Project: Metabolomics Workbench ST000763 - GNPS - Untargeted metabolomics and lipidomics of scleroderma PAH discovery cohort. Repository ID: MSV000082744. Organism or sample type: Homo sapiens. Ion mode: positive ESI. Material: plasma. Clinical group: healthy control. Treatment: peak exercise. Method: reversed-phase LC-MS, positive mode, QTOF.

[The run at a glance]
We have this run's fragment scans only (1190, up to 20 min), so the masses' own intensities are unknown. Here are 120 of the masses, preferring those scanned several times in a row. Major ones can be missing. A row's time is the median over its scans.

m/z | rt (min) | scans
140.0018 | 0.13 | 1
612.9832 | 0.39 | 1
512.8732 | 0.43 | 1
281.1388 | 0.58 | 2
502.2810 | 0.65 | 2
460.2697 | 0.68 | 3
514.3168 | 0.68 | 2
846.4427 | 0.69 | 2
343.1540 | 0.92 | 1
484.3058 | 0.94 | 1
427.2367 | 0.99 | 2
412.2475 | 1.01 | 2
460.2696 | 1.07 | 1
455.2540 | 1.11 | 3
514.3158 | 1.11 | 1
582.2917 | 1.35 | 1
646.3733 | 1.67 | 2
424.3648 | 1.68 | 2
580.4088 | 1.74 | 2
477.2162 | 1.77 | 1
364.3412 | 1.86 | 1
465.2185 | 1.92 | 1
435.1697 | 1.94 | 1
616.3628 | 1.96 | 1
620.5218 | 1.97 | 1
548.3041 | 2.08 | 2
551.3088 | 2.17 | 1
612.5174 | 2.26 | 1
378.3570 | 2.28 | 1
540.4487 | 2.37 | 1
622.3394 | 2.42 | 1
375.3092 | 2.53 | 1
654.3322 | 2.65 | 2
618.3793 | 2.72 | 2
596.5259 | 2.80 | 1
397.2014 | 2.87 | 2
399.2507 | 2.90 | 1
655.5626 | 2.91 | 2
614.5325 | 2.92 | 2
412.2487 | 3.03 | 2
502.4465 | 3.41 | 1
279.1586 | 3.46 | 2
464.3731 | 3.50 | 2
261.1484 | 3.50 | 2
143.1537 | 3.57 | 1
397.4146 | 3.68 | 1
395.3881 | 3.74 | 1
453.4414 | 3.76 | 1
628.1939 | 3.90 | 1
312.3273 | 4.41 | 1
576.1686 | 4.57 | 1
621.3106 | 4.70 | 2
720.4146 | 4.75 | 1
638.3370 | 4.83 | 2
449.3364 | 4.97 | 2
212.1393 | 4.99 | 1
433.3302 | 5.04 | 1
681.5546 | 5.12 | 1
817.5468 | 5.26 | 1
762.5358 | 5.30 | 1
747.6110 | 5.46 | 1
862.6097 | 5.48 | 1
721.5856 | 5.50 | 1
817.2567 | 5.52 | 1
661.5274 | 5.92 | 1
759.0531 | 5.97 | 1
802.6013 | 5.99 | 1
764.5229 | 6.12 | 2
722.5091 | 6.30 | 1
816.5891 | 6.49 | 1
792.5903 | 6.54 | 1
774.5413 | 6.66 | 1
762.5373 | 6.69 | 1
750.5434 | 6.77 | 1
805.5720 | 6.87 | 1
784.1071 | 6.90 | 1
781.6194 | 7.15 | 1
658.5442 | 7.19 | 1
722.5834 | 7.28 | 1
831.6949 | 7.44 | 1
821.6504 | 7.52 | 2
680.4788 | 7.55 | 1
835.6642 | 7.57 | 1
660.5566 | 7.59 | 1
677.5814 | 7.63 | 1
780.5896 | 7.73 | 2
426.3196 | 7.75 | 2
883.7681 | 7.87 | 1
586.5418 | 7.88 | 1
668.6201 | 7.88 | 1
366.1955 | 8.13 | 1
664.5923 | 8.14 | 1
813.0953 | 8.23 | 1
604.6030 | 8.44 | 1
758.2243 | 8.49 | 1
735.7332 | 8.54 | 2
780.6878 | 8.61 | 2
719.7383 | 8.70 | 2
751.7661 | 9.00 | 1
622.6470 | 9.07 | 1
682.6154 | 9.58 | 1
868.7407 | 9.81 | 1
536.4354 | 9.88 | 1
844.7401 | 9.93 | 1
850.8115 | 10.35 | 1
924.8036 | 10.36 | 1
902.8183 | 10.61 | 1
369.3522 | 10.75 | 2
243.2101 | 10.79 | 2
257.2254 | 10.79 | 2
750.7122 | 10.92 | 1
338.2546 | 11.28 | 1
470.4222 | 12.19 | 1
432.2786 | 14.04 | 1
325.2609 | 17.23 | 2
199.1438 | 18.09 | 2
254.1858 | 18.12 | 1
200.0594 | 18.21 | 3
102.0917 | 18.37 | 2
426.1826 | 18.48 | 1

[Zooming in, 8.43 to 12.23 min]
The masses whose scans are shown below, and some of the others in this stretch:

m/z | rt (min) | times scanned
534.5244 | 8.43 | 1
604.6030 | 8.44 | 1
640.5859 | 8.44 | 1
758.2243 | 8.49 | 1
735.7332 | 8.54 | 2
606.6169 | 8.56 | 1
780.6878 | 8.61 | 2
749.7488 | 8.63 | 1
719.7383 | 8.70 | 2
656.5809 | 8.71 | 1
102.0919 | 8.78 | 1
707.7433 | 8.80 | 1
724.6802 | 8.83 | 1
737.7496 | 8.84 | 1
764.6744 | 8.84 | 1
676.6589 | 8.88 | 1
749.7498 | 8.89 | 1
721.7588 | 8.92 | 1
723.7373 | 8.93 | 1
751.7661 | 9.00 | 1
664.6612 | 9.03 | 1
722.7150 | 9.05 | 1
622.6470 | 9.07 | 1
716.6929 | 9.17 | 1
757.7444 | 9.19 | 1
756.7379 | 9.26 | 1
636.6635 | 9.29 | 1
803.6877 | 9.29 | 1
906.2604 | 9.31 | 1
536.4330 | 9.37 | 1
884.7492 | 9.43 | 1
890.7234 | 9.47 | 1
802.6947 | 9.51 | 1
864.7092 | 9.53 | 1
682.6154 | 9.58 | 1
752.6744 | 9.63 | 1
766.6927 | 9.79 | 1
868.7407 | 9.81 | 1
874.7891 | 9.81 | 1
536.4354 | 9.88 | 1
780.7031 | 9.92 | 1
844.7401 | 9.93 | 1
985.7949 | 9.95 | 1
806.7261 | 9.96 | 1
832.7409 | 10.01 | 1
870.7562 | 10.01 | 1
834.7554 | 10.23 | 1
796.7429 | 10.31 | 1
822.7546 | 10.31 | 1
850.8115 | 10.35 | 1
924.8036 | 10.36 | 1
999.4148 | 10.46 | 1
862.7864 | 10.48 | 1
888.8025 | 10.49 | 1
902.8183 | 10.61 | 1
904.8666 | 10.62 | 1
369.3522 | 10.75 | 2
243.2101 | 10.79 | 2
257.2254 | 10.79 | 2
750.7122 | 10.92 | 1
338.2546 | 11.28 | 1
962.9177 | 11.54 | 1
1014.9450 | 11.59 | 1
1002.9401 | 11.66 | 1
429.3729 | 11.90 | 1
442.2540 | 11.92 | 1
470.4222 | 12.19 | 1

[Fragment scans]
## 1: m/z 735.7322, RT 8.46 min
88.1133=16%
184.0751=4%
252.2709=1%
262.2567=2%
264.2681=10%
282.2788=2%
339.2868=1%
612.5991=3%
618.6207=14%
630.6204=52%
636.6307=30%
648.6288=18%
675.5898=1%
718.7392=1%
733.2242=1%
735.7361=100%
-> Ranked ion formulas (unconfirmed): C47H95N2O3+, score 0.11. By mass alone: 88.1133 C5H14N+.

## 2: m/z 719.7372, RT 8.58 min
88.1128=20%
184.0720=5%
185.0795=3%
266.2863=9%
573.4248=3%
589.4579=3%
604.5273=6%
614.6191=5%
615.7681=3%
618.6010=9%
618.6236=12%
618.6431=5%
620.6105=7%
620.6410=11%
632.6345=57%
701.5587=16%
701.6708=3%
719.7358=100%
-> Ranked ion formulas (unconfirmed): C47H95N2O2+, score 0.23. By mass alone: 88.1128 C5H14N+.

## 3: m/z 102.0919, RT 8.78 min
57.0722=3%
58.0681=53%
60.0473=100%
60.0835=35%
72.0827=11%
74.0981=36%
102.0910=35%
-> Ion formula probably C5H12NO+.

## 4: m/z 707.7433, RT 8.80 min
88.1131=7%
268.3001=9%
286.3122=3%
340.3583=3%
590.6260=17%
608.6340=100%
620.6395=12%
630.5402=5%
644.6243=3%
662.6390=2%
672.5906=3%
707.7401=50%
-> Ranked ion formulas (unconfirmed): C46H95N2O2+, score 0.28. By mass alone: 88.1131 C5H14N+.

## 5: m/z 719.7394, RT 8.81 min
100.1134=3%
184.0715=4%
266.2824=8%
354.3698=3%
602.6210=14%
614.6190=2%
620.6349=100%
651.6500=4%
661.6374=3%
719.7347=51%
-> Ranked ion formulas (unconfirmed): C47H95N2O2+, score 0.29.

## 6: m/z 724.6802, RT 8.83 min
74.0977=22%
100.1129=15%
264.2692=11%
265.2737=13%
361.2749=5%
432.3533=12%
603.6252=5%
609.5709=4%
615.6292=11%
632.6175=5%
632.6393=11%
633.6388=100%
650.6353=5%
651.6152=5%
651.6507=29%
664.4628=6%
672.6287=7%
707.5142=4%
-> By mass alone: 100.1129 C6H14N+, 74.0977 C4H12N+.

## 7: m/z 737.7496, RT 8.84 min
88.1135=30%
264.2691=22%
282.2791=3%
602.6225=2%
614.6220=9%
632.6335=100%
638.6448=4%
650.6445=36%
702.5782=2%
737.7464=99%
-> Ranked ion formulas (unconfirmed): C47H97N2O3+, score 0.15. By mass alone: 88.1135 C5H14N+.

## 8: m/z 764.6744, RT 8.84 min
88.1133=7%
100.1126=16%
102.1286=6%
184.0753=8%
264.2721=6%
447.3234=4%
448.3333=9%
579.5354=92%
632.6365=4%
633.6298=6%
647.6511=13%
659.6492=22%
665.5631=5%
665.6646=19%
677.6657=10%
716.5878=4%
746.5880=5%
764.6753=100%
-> By mass alone: 102.1286 C6H16N+, 100.1126 C6H14N+, 88.1133 C5H14N+.

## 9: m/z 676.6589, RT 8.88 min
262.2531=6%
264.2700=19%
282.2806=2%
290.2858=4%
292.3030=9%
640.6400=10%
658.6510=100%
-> Tentatively the lipid Cer 44:2;O2 (C44H85NO3, [M+H]+).
Assigned peaks:
  m/z 262.2531 C18H32N+
  m/z 264.2700 C18H34N+
  m/z 292.3030 C20H38N+
  m/z 640.6400 C44H82NO+
  m/z 658.6510 C44H84NO2+

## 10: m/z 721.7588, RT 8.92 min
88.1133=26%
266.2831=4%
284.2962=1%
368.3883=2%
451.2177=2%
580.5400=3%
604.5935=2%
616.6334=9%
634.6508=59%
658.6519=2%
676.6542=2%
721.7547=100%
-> Ranked ion formulas (unconfirmed): C47H97N2O2+, score 0.18. By mass alone: 88.1133 C5H14N+.

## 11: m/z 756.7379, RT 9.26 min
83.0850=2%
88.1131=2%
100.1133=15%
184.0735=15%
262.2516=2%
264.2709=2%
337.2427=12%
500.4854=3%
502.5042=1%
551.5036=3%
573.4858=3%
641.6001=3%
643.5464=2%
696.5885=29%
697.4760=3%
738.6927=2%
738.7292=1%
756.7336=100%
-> By mass alone: 100.1133 C6H14N+, 88.1131 C5H14N+, 83.0850 C6H11+.

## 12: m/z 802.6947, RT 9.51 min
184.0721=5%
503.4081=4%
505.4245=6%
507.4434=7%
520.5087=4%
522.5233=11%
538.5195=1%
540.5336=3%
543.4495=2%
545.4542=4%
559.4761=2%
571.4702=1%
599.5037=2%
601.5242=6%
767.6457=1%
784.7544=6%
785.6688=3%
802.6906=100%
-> Precursor ion composition C50H92NO6+; no structure assigned.
Assigned peaks:
  m/z 503.4081 C32H55O4+
  m/z 505.4245 C32H57O4+
  m/z 507.4434 C32H59O4+
  m/z 520.5087 C34H66NO2+
  m/z 522.5233 C34H68NO2+
  m/z 538.5195 C34H68NO3+
  m/z 540.5336 C34H70NO3+
  m/z 545.4542 C35H61O4+
  m/z 559.4761 C36H63O4+
  m/z 571.4702 C37H63O4+
  m/z 599.5037 C39H67O4+
  m/z 601.5242 C39H69O4+
  m/z 785.6688 C50H89O6+
  m/z 802.6906 C50H92NO6+ precursor

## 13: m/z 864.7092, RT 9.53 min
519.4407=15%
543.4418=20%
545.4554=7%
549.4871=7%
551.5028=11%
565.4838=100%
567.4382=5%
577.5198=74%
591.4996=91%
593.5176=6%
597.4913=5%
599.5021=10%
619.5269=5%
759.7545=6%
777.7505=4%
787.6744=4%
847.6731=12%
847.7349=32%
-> Ion formula probably C55H94NO6+.
Assigned peaks:
  m/z 519.4407 C33H59O4+
  m/z 543.4418 C35H59O4+
  m/z 545.4554 C35H61O4+
  m/z 549.4871 C35H65O4+
  m/z 551.5028 C35H67O4+
  m/z 565.4838 C35H65O5+
  m/z 567.4382 C37H59O4+
  m/z 577.5198 C37H69O4+
  m/z 591.4996 C37H67O5+
  m/z 593.5176 C37H69O5+
  m/z 597.4913 C39H65O4+
  m/z 599.5021 C39H67O4+
  m/z 619.5269 C39H71O5+

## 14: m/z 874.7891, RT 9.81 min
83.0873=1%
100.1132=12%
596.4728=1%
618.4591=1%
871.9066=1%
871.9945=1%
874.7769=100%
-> Composition C55H104NO6+; not identified further.

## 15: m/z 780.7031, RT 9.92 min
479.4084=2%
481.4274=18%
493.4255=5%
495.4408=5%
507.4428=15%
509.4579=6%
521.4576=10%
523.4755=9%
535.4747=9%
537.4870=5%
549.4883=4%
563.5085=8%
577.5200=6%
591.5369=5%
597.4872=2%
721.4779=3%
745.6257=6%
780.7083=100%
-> C48H94NO6+; most likely C48H90O6 as [M+NH4]+. No structure assigned. Class: Glycerolipids.
Assigned peaks:
  m/z 479.4084 C30H55O4+
  m/z 481.4274 C30H57O4+
  m/z 493.4255 C31H57O4+
  m/z 495.4408 C31H59O4+
  m/z 507.4428 C32H59O4+
  m/z 509.4579 C32H61O4+
  m/z 521.4576 C33H61O4+
  m/z 523.4755 C33H63O4+
  m/z 535.4747 C34H63O4+
  m/z 537.4870 C34H65O4+
  m/z 549.4883 C35H65O4+
  m/z 563.5085 C36H67O4+
  m/z 577.5200 C37H69O4+
  m/z 591.5369 C38H71O4+
  m/z 780.7083 C48H94NO6+ precursor

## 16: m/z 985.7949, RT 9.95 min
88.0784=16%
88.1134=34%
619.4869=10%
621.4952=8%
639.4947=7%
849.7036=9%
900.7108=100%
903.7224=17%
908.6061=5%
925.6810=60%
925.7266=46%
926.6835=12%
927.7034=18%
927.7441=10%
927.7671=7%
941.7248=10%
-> Composition C63H105N2O6+; not identified further. This ion alone may not settle the call.
Assigned peaks:
  m/z 88.1134 C5H14N+
  m/z 619.4869 C40H63N2O3+
  m/z 621.4952 C40H65N2O3+
  m/z 900.7108 C58H94NO6+
  m/z 925.7266 C61H97O6+
  m/z 927.7441 C61H99O6+

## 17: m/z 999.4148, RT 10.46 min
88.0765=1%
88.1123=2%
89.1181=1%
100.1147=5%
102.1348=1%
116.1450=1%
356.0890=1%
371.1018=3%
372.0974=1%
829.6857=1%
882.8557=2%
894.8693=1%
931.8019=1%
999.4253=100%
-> By mass alone: 116.1450 C7H18N+, 88.1123 C5H14N+, 88.0765 C4H10NO+.

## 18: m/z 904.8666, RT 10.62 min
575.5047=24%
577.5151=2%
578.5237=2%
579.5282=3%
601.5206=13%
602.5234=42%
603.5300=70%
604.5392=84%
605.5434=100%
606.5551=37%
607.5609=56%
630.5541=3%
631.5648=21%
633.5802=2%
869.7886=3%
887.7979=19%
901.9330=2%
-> Ion formula probably C58H114NO5+. This ion alone may not settle the call.

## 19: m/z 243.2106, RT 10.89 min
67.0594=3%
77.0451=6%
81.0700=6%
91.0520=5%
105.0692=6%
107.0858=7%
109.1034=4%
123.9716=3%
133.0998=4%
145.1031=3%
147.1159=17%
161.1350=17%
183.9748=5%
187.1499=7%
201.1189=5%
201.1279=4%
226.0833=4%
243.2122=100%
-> Ion formula probably C18H27+.

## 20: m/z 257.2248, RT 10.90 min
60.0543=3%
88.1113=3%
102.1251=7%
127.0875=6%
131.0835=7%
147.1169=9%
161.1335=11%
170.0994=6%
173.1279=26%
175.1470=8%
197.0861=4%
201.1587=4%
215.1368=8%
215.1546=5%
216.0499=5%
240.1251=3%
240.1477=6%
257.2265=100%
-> Composition C19H29+; not identified further. This scan alone may not settle the call.

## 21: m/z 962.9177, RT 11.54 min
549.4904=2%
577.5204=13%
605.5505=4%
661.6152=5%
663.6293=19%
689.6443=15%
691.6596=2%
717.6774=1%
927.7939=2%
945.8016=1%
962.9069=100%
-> triacylglycerol; TG 58:1; C61H116O6; [M+NH4]+.
Assigned peaks:
  m/z 549.4904 C35H65O4+
  m/z 577.5204 C37H69O4+
  m/z 605.5505 C39H73O4+
  m/z 661.6152 C43H81O4+
  m/z 663.6293 C43H83O4+
  m/z 689.6443 C45H85O4+
  m/z 691.6596 C45H87O4+
  m/z 717.6774 C47H89O4+
  m/z 962.9069 C61H120NO6+ precursor

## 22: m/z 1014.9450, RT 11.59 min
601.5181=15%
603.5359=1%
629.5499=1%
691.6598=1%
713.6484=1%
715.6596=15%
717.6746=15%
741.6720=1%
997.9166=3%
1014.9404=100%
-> triacylglycerol; TG 62:3; C65H120O6; [M+NH4]+. Sum composition; the individual chains are not resolved.
Assigned peaks:
  m/z 601.5181 C39H69O4+
  m/z 603.5359 C39H71O4+
  m/z 629.5499 C41H73O4+
  m/z 691.6598 C45H87O4+
  m/z 713.6484 C47H85O4+
  m/z 715.6596 C47H87O4+
  m/z 717.6746 C47H89O4+
  m/z 997.9166 C65H121O6+
  m/z 1014.9404 C65H124NO6+ precursor

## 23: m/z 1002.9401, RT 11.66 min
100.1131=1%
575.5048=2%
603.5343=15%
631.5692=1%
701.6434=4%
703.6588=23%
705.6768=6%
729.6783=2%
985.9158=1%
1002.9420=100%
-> Lipid: TG 61:2 (C64H120O6, [M+NH4]+).
Assigned peaks:
  m/z 575.5048 C37H67O4+
  m/z 603.5343 C39H71O4+
  m/z 701.6434 C46H85O4+
  m/z 703.6588 C46H87O4+
  m/z 705.6768 C46H89O4+
  m/z 729.6783 C48H89O4+
  m/z 1002.9420 C64H124NO6+ precursor

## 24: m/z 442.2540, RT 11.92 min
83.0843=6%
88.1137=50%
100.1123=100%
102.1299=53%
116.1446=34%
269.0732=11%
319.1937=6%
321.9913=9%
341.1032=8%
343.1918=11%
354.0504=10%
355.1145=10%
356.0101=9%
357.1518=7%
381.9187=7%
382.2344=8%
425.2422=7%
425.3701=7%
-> By mass alone: 116.1446 C7H18N+, 100.1123 C6H14N+, 88.1137 C5H14N+, 83.0843 C6H11+.

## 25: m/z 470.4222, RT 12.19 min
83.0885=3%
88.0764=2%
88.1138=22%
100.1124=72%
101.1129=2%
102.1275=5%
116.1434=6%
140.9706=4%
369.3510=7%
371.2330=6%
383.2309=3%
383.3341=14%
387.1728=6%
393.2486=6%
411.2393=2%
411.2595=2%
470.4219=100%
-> By mass alone: 116.1434 C7H18N+, 102.1275 C6H16N+, 100.1124 C6H14N+.

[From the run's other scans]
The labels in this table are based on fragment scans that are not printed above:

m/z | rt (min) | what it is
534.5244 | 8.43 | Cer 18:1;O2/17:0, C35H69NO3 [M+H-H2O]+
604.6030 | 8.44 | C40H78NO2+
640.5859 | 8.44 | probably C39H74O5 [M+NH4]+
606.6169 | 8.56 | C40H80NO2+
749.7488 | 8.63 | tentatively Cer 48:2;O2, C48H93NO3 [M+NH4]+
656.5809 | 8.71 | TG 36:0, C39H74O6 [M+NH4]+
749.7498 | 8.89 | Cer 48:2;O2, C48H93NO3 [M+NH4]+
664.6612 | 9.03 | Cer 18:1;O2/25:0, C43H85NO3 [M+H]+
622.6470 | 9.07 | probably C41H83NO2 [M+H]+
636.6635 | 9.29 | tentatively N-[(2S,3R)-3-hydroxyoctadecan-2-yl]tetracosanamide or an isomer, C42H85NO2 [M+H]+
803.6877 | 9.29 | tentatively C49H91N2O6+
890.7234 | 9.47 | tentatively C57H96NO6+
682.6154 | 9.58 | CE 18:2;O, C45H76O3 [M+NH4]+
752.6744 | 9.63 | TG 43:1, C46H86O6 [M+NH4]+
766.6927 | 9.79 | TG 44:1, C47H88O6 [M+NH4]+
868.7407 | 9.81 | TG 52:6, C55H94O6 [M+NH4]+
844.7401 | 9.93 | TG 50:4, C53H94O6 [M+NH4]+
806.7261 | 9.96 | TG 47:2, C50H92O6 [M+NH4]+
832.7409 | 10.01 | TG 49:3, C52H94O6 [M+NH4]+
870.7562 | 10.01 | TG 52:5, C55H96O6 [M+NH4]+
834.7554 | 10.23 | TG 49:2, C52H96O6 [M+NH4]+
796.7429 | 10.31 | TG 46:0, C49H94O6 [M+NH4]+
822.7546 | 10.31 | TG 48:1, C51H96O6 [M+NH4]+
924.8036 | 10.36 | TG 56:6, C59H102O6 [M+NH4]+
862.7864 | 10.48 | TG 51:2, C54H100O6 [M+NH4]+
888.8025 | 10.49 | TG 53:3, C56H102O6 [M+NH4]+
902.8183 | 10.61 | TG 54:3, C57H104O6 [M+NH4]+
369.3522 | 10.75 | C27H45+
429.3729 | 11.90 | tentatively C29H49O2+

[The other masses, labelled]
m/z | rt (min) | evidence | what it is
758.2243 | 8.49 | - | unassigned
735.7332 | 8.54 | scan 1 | unassigned
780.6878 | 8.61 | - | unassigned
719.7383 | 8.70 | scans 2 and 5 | unassigned
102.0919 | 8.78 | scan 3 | tentatively C5H12NO+
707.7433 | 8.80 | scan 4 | unassigned
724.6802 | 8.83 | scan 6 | unassigned
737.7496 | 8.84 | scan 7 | unassigned
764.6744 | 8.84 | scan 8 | unassigned
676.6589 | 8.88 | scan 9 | tentatively Cer 44:2;O2, C44H85NO3 [M+H]+
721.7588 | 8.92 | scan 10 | unassigned
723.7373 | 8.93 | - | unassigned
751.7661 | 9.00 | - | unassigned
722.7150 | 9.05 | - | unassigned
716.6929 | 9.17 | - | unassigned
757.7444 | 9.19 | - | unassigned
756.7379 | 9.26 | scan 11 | unassigned
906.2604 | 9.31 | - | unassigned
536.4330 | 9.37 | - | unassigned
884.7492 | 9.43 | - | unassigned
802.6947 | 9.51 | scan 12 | C50H92NO6+
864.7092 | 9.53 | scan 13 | tentatively C55H94NO6+
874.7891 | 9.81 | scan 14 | C55H104NO6+
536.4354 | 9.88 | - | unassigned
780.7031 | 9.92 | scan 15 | probably C48H90O6 [M+NH4]+
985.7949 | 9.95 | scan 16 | probably C63H105N2O6+
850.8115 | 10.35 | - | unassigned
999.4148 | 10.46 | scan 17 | unassigned
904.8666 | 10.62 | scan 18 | tentatively C58H114NO5+
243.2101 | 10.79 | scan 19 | tentatively C18H27+
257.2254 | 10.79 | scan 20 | probably C19H29+
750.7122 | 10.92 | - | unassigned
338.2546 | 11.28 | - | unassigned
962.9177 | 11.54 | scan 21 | TG 58:1, C61H116O6 [M+NH4]+
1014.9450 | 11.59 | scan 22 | TG 62:3, C65H120O6 [M+NH4]+
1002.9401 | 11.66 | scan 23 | TG 61:2, C64H120O6 [M+NH4]+
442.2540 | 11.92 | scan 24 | unassigned
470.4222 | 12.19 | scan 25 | unassigned